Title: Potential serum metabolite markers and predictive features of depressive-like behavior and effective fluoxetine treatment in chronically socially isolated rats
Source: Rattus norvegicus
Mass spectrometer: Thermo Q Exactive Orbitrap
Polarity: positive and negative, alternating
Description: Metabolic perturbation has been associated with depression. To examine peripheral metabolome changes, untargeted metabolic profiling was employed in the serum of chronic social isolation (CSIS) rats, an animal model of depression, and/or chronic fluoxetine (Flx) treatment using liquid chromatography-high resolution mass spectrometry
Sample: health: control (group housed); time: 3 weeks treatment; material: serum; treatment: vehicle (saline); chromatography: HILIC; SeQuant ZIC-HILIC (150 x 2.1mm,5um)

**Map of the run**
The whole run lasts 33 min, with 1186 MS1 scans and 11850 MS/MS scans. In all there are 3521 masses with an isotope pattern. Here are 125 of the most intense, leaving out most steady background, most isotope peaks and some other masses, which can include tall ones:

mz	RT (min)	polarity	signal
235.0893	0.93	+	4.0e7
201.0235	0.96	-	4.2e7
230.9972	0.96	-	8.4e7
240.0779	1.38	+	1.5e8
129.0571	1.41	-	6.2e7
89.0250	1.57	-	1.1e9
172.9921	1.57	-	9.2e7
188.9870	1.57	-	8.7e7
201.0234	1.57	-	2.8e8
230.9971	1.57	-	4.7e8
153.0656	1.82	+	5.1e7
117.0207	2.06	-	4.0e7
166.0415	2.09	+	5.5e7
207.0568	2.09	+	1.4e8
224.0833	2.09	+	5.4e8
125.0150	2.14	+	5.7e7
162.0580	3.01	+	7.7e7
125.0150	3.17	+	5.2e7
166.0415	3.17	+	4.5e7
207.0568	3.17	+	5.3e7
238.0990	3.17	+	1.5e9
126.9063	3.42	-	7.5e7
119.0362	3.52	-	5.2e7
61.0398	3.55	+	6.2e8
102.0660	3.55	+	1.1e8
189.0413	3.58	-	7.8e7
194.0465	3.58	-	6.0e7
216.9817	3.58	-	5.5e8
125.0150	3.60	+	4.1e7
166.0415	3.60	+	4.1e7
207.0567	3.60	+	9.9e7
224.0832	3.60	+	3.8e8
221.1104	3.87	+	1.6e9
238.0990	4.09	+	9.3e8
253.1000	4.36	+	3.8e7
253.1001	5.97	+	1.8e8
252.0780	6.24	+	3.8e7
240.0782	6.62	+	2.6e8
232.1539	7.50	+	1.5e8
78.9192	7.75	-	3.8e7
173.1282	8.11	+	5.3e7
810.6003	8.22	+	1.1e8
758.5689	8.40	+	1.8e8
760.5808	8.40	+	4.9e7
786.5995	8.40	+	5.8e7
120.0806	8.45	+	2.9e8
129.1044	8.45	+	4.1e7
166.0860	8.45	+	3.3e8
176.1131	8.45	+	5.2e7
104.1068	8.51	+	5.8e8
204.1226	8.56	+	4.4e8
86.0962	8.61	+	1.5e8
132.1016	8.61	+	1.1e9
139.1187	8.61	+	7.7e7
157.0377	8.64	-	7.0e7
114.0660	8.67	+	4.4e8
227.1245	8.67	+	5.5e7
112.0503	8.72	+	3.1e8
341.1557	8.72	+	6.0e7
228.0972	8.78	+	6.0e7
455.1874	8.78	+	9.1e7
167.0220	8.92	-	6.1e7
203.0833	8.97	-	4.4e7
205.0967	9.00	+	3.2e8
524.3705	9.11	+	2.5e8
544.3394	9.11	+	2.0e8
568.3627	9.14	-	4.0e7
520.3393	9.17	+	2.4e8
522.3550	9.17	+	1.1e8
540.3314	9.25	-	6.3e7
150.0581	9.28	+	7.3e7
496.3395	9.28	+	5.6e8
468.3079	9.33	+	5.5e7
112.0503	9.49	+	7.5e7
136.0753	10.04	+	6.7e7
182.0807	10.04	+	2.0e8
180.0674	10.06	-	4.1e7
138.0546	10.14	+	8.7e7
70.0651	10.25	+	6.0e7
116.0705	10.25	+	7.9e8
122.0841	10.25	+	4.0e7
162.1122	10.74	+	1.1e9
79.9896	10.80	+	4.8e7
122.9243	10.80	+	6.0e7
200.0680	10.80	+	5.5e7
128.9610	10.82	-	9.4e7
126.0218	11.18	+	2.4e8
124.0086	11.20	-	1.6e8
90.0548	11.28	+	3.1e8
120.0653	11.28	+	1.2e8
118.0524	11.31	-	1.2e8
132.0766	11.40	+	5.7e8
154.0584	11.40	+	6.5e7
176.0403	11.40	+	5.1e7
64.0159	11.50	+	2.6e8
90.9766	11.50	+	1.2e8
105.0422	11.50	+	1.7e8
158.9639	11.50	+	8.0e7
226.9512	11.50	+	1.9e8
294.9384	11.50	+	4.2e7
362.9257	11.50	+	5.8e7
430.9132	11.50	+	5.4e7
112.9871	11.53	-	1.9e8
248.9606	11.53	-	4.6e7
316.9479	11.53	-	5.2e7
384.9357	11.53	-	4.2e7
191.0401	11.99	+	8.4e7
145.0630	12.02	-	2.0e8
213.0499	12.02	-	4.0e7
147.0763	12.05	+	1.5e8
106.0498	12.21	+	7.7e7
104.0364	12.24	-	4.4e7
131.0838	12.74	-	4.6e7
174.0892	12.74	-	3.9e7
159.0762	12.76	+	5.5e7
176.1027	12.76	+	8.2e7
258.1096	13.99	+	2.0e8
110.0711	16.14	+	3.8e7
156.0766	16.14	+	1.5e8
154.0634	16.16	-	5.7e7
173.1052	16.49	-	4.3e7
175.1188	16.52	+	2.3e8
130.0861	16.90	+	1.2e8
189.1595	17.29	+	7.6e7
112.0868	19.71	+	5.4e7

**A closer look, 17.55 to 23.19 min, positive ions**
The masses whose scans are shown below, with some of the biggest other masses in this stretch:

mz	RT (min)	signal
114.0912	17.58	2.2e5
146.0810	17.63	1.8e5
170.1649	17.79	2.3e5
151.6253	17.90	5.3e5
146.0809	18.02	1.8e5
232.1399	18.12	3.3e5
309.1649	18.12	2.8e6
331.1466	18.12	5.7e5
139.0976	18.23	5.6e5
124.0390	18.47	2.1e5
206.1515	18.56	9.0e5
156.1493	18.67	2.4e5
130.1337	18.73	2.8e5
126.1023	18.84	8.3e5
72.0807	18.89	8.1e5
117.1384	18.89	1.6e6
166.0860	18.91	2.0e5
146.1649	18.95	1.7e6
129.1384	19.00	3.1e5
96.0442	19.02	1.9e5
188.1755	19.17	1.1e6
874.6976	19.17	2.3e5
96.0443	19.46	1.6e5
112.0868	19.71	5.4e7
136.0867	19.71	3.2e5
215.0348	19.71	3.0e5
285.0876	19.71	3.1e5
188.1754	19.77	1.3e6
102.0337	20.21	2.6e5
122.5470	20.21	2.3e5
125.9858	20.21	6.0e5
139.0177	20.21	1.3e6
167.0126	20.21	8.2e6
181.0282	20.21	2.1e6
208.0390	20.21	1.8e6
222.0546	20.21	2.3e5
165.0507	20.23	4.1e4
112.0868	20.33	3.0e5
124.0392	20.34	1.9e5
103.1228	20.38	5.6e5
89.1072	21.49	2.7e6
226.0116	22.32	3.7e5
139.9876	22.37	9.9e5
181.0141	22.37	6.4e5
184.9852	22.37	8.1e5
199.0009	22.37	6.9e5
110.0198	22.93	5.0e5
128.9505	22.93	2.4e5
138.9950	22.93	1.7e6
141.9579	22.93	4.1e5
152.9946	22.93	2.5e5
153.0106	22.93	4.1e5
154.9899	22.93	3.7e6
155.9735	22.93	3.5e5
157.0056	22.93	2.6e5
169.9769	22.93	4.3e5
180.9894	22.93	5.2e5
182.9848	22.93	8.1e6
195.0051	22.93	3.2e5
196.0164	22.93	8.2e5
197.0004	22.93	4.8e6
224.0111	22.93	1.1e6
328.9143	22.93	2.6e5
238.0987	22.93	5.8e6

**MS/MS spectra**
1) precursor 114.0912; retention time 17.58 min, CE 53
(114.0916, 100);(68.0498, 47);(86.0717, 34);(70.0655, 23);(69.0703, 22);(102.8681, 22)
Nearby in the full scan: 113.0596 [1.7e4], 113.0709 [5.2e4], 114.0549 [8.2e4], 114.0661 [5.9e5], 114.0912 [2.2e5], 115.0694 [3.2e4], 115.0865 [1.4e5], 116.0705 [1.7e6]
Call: Composition C6H12NO+; not identified further.
Peaks:
68.0498 C4H6N+ loss of C2H6O
69.0703 C5H9+ loss of CH3NO
70.0655 C4H8N+ loss of C2H4O
114.0916 C6H12NO+ precursor
Possible structures for C6H11NO [M+H]+ (probability):
2-Acetylpyrrolidine, CC(=O)C1CCCN1 (0.12)
1-[(2S)-pyrrolidin-2-yl]ethenol, C=C(O)C1CCCN1 (0.04)
none of these (0.84)

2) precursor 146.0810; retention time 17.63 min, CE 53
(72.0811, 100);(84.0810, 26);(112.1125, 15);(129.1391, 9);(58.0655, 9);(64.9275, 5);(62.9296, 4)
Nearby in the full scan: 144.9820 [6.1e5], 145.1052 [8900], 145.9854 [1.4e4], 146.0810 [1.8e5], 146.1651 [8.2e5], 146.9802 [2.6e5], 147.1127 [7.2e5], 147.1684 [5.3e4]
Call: Likely formula C6H11NO3 ([M+H]+, ion C6H12NO3+).
Peaks:
58.0655 C3H8N+ loss of C3H4O3
72.0811 C4H10N+ loss of C2H2O3
84.0810 C5H10N+ loss of CH2O3

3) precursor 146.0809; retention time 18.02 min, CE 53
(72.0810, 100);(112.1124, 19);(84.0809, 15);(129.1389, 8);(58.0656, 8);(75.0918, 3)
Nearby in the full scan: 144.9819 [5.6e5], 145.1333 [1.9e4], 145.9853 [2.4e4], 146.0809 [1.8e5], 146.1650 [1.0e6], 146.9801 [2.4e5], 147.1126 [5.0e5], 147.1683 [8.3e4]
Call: Likely formula C6H11NO3 ([M+H]+, ion C6H12NO3+). Class: Carboxylic acids and derivatives.
Peaks:
58.0656 C3H8N+ loss of C3H4O3
72.0810 C4H10N+ loss of C2H2O3
84.0809 C5H10N+ loss of CH2O3

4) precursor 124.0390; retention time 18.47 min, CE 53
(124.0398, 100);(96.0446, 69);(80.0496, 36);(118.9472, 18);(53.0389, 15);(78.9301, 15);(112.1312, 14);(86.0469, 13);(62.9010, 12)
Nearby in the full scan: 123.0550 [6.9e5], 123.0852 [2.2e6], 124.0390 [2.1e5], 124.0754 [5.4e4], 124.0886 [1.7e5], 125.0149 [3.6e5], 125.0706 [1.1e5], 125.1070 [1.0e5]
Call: Likely formula C6H5NO2 ([M+H]+, ion C6H6NO2+). Class: Pyridines and derivatives.
Peaks:
53.0389 C4H5+ loss of C2HNO2
80.0496 C5H6N+ loss of CO2
96.0446 C5H6NO+ loss of CO
124.0398 C6H6NO2+ precursor
Possible structures for C6H5NO2 [M+H]+ (probability):
nicotinic acid, O=C(O)c1cccnc1 (0.49)
Isonicotinic acid, O=C(O)c1ccncc1 (0.21)
none of these (0.30)

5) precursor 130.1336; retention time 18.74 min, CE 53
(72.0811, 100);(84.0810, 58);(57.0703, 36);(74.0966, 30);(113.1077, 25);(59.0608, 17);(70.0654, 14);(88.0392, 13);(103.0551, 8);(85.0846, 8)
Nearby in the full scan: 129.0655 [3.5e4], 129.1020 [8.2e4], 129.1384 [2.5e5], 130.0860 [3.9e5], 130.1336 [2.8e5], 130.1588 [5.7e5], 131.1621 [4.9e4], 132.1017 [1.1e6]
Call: Likely formula C6H15N3 ([M+H]+, ion C6H16N3+). Class: Organonitrogen compounds.
Peaks:
57.0703 C4H9+ loss of C2H7N3
59.0608 C2H7N2+ loss of C4H9N
70.0654 C4H8N+ loss of C2H8N2
72.0811 C4H10N+ loss of C2H6N2
74.0966 C4H12N+ loss of C2H4N2
84.0810 C5H10N+ loss of CH6N2
113.1077 C6H13N2+ loss of NH3
Possible structures for C6H15N3 [M+H]+ (probability):
N=CCNCCCCN (in silico) (0.20)
none of these (0.80)

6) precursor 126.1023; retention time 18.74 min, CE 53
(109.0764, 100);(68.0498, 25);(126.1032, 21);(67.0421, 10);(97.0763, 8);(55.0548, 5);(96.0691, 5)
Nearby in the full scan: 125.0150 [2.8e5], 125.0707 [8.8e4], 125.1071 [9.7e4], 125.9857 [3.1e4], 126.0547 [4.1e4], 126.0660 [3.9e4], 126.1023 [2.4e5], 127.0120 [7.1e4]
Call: Likely formula C6H11N3 ([M+H]+, ion C6H12N3+). Class: Organonitrogen compounds.
Peaks:
55.0548 C4H7+ loss of C2H5N3
68.0498 C4H6N+ loss of C2H6N2
97.0763 C5H9N2+ loss of CH3N
109.0764 C6H9N2+ loss of NH3
126.1032 C6H12N3+ precursor

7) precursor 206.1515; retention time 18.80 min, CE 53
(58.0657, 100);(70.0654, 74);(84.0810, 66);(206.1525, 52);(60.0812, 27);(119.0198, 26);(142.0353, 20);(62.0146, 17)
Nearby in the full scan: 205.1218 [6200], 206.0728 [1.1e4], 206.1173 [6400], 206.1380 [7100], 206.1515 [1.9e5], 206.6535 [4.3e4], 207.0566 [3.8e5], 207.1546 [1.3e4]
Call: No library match. Formula: undetermined.

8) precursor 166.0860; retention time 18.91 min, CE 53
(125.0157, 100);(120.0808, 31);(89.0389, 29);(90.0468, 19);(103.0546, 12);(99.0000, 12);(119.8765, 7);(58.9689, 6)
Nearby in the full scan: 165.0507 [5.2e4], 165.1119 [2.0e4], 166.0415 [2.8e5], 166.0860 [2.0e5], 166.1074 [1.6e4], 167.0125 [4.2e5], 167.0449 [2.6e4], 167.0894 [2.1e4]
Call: Composition C9H12NO2+; not identified further. Some main peaks are unassigned, so the spectrum may be mixed. The spectrum may be mixed.

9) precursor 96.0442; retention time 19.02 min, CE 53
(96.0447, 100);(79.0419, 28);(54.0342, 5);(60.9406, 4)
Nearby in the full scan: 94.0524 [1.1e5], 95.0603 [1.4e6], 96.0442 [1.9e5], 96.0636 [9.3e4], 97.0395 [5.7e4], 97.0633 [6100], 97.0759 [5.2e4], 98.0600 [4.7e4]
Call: Composition C5H6NO+; not identified further. Possibly formed in the source.
Peaks:
54.0342 C3H4N+ loss of C2H2O
79.0419 C5H5N+•
96.0447 C5H6NO+ precursor

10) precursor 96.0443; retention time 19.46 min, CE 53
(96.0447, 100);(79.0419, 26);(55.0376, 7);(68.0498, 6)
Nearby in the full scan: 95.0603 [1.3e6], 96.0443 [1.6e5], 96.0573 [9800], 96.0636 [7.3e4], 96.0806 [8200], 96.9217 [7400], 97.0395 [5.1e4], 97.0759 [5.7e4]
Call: Composition C5H6NO+; not identified further. Possibly formed in the source.
Peaks:
68.0498 C4H6N+ loss of CO
79.0419 C5H5N+•
96.0447 C5H6NO+ precursor

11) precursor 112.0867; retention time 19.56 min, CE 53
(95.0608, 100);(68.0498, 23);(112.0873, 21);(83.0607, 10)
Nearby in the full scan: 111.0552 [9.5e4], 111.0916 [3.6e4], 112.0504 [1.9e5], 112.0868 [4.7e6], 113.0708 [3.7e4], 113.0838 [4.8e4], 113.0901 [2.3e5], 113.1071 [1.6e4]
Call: Putatively Histamine (C5H9N3, [M+H]+): NCCc1c[nH]cn1.
Peaks:
68.0498 C4H6N+ loss of CH4N2
83.0607 C4H7N2+ loss of CH3N
95.0608 C5H7N2+ loss of NH3
112.0873 C5H10N3+ precursor

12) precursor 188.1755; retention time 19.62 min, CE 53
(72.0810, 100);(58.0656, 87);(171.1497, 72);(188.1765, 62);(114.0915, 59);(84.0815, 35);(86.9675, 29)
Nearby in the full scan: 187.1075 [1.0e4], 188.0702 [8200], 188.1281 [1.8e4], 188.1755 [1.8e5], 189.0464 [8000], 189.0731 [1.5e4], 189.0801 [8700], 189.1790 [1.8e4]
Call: Formula C9H21N3O, ion [M+H]+. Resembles N8-Acetylspermidine (CC(O)=NCCCCNCCCN) but not peak for peak; possibly an isomer. Belongs to Organic acids and derivatives / Carboximidic acids and derivatives.
Peaks:
58.0656 C3H8N+
72.0810 C4H10N+
84.0815 C5H10N+
114.0915 C6H12NO+ loss of C3H10N2
171.1497 C9H19N2O+ loss of NH3
188.1765 C9H22N3O+ precursor

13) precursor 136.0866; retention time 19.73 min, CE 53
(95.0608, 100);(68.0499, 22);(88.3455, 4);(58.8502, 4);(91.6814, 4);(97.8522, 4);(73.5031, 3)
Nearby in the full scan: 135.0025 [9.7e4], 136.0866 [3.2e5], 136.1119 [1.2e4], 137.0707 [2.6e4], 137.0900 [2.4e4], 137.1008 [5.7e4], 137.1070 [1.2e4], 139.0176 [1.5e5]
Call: Composition C7H10N3+; not identified further.
Peaks:
68.0499 C4H6N+ loss of C3H4N2
95.0608 C5H7N2+ loss of C2H3N

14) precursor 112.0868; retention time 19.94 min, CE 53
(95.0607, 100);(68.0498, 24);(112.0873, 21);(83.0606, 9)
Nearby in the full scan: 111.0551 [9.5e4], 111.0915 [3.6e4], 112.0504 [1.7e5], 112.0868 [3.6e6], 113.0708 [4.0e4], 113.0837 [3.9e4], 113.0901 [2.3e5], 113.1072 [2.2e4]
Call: Histamine, NCCc1c[nH]cn1; C5H9N3, [M+H]+. No standard was run. Class: Organonitrogen compounds.
Peaks:
68.0498 C4H6N+ loss of CH4N2
83.0606 C4H7N2+ loss of CH3N
95.0607 C5H7N2+ loss of NH3
112.0873 C5H10N3+ precursor
Possible structures for C5H9N3 [M+H]+ (probability):
Histamine, NCCc1c[nH]cn1 (0.97)
none of these (0.03)

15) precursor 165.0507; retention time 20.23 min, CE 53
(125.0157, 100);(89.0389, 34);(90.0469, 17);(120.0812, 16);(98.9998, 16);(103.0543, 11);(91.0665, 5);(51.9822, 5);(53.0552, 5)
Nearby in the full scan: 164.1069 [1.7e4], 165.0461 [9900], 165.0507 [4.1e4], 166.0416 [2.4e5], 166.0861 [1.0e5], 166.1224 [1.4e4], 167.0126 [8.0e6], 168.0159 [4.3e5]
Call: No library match. Formula: undetermined. The spectrum may be mixed.

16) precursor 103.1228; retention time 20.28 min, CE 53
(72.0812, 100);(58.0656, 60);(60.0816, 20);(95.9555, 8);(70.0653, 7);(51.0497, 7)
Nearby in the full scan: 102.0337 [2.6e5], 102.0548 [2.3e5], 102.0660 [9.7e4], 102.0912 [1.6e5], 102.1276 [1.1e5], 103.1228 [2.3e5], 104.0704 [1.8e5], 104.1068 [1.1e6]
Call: Likely formula C5H14N2 ([M+H]+, ion C5H15N2+).
Peaks:
58.0656 C3H8N+ loss of C2H7N
60.0816 C3H10N+ loss of C2H5N
72.0812 C4H10N+ loss of CH5N

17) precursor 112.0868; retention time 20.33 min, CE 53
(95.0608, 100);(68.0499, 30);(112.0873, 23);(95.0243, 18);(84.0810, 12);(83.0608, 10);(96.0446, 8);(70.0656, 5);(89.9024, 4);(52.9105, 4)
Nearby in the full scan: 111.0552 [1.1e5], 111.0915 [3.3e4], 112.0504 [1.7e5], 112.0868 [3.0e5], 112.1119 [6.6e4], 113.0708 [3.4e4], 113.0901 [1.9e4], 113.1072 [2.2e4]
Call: Composition C5H10N3+; not identified further. Class: Organonitrogen compounds. Possibly formed in the source.
Peaks:
68.0499 C4H6N+ loss of CH4N2
70.0656 C4H8N+ loss of CH2N2
83.0608 C4H7N2+ loss of CH3N
95.0608 C5H7N2+ loss of NH3
112.0873 C5H10N3+ precursor

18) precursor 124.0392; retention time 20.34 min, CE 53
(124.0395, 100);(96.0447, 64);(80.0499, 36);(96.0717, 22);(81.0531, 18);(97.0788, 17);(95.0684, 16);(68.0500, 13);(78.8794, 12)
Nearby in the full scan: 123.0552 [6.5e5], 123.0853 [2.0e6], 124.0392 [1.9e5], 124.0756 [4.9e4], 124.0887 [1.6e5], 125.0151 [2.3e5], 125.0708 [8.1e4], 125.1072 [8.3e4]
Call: Likely formula C6H5NO2 ([M+H]+, ion C6H6NO2+). Class: Pyridines and derivatives.
Peaks:
68.0500 C4H6N+ loss of C2O2
80.0499 C5H6N+ loss of CO2
96.0447 C5H6NO+ loss of CO
124.0395 C6H6NO2+ precursor
Possible structures for C6H5NO2 [M+H]+ (probability):
nicotinic acid, O=C(O)c1cccnc1 (0.49)
Isonicotinic acid, O=C(O)c1ccncc1 (0.12)
4H-furo[3,2-b]pyrrol-3-ol, Oc1coc2cc[nH]c12 (0.04)
none of these (0.35)

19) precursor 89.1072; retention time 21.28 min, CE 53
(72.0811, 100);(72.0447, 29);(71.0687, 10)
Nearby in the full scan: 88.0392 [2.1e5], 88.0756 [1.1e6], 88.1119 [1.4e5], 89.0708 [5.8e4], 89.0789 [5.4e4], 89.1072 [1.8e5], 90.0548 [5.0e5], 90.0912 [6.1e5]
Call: Putrescine, NCCCCN; C4H12N2, [M+H]+. No standard was run. Class: Organonitrogen compounds.
Peaks:
72.0811 C4H10N+ loss of NH3
Possible structures for C4H12N2 [M+H]+ (probability):
Putrescine, NCCCCN (0.91)
none of these (0.09)

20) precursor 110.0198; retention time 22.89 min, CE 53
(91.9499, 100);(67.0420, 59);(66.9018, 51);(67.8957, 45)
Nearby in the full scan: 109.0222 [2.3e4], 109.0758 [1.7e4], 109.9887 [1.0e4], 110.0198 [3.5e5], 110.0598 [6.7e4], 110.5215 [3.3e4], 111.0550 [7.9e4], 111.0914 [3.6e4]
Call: Likely inorganic or metal-containing ion.

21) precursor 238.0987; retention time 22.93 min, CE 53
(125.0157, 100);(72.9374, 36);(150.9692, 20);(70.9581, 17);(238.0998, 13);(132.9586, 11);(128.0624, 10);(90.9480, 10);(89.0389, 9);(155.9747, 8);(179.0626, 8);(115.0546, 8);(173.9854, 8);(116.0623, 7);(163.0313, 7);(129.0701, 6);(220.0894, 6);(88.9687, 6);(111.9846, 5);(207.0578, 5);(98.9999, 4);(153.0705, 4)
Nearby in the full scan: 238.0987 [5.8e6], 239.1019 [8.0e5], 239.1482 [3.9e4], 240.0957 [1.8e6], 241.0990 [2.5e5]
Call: Composition C13H17ClNO+; not identified further. Class: Benzene and substituted derivatives.
Peaks:
89.0389 C7H5+
98.9999 C5H4Cl+
115.0546 C9H7+
125.0157 C7H6Cl+
128.0624 C10H8+•
129.0701 C10H9+
163.0313 C10H8Cl+ loss of C3H9NO
179.0626 C11H12Cl+ loss of C2H5NO
207.0578 C12H12ClO+ loss of CH5N
220.0894 C13H15ClN+ loss of H2O
238.0998 C13H17ClNO+ precursor

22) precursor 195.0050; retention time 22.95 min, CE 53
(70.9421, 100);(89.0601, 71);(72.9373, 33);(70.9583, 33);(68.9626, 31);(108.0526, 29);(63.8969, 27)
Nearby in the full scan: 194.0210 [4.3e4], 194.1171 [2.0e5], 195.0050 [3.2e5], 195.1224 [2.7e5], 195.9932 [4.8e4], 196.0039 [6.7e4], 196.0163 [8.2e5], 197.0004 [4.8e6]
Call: Likely inorganic or metal-containing ion.

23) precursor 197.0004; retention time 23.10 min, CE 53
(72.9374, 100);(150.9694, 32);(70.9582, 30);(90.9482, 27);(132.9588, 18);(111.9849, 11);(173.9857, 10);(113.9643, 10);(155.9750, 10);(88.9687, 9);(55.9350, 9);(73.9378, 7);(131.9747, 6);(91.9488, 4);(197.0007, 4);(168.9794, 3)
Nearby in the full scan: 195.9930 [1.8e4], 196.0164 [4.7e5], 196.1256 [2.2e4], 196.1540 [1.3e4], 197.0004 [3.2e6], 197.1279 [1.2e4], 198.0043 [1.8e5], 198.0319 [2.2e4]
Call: Likely inorganic or metal-containing ion.

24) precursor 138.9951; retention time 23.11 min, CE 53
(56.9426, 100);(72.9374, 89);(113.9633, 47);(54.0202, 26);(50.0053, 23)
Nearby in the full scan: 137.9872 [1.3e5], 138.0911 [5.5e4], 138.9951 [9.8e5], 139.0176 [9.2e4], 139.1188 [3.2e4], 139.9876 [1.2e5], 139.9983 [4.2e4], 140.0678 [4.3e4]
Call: Likely inorganic or metal-containing ion.

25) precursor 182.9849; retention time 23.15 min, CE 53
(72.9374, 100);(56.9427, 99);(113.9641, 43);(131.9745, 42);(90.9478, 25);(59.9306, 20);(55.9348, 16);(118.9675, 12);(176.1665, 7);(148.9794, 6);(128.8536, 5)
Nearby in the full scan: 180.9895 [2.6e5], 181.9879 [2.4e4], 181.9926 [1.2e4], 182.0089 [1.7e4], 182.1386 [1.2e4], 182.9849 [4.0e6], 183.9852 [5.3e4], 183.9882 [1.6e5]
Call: Likely inorganic or metal-containing ion.

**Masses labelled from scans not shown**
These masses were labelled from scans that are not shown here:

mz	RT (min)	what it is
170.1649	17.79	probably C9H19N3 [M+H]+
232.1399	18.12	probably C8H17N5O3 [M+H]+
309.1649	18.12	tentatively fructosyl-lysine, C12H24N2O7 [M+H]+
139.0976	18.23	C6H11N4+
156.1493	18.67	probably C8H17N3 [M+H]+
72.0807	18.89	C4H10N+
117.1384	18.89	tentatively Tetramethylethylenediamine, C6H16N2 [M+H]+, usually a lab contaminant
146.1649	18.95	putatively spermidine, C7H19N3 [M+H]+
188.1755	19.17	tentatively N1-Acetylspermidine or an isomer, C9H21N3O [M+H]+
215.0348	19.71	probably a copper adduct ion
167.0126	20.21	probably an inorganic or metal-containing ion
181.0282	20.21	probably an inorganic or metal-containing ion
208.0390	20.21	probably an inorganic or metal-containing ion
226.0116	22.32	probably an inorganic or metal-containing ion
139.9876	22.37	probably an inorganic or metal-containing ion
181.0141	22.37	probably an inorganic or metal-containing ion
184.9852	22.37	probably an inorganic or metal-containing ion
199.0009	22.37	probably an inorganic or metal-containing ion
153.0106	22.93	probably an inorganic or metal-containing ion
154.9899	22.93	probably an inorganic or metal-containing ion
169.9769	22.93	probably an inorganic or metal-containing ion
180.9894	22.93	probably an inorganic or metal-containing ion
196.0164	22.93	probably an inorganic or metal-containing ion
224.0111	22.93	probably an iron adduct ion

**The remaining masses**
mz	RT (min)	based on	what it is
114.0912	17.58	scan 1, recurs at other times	C6H12NO+ (perhaps background, or a peak's tail)
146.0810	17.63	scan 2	probably C6H11NO3 [M+H]+
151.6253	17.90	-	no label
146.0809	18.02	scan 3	probably C6H11NO3 [M+H]+
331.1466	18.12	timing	probably [M+Na]+ of the molecule that gives 309.1649 (tentatively fructosyl-lysine)
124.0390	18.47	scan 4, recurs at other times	probably C6H5NO2 [M+H]+ (perhaps background, or a peak's tail)
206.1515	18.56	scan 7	no label
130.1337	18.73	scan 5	probably C6H15N3 [M+H]+
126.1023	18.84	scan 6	probably C6H11N3 [M+H]+
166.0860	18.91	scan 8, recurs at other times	probably C9H12NO2+ (the spectrum may be mixed) (perhaps background, or a peak's tail)
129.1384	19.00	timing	probably [M+H-NH3]+ of the molecule that gives 146.1649 (putatively spermidine)
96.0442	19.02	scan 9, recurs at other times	C5H6NO+ (perhaps background, or a peak's tail)
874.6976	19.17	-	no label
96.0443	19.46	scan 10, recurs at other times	C5H6NO+ (perhaps background, or a peak's tail)
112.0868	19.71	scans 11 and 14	putatively Histamine, C5H9N3 [M+H]+
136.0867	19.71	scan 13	C7H10N3+
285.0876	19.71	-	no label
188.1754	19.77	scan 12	tentatively N8-Acetylspermidine or an isomer, C9H21N3O [M+H]+
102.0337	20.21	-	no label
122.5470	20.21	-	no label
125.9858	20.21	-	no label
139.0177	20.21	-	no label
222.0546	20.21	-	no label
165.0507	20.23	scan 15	no label
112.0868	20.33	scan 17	C5H10N3+
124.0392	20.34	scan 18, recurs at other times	probably C6H5NO2 [M+H]+ (perhaps background, or a peak's tail)
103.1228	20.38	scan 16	probably C5H14N2 [M+H]+
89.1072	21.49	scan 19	Putrescine, C4H12N2 [M+H]+
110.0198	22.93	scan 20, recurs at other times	probably an inorganic or metal-containing ion (perhaps background, or a peak's tail)
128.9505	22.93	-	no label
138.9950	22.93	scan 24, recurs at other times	probably an inorganic or metal-containing ion (perhaps background, or a peak's tail)
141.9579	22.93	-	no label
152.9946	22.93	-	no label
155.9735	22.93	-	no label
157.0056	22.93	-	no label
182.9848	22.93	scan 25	probably an inorganic or metal-containing ion
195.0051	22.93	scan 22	probably an inorganic or metal-containing ion
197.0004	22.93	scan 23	probably an inorganic or metal-containing ion
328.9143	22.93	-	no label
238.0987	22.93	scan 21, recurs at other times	C13H17ClNO+ (perhaps background, or a peak's tail)

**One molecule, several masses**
- At 18.12 min, 2 masses probably come from one molecule, tentatively fructosyl-lysine (C12H24N2O7): 309.1649 [M+H]+ and 331.1466 [M+Na]+.
- At 18.95 min, 2 masses probably come from one molecule, putatively spermidine (C7H19N3): 146.1649 [M+H]+ and 129.1384 [M+H-NH3]+.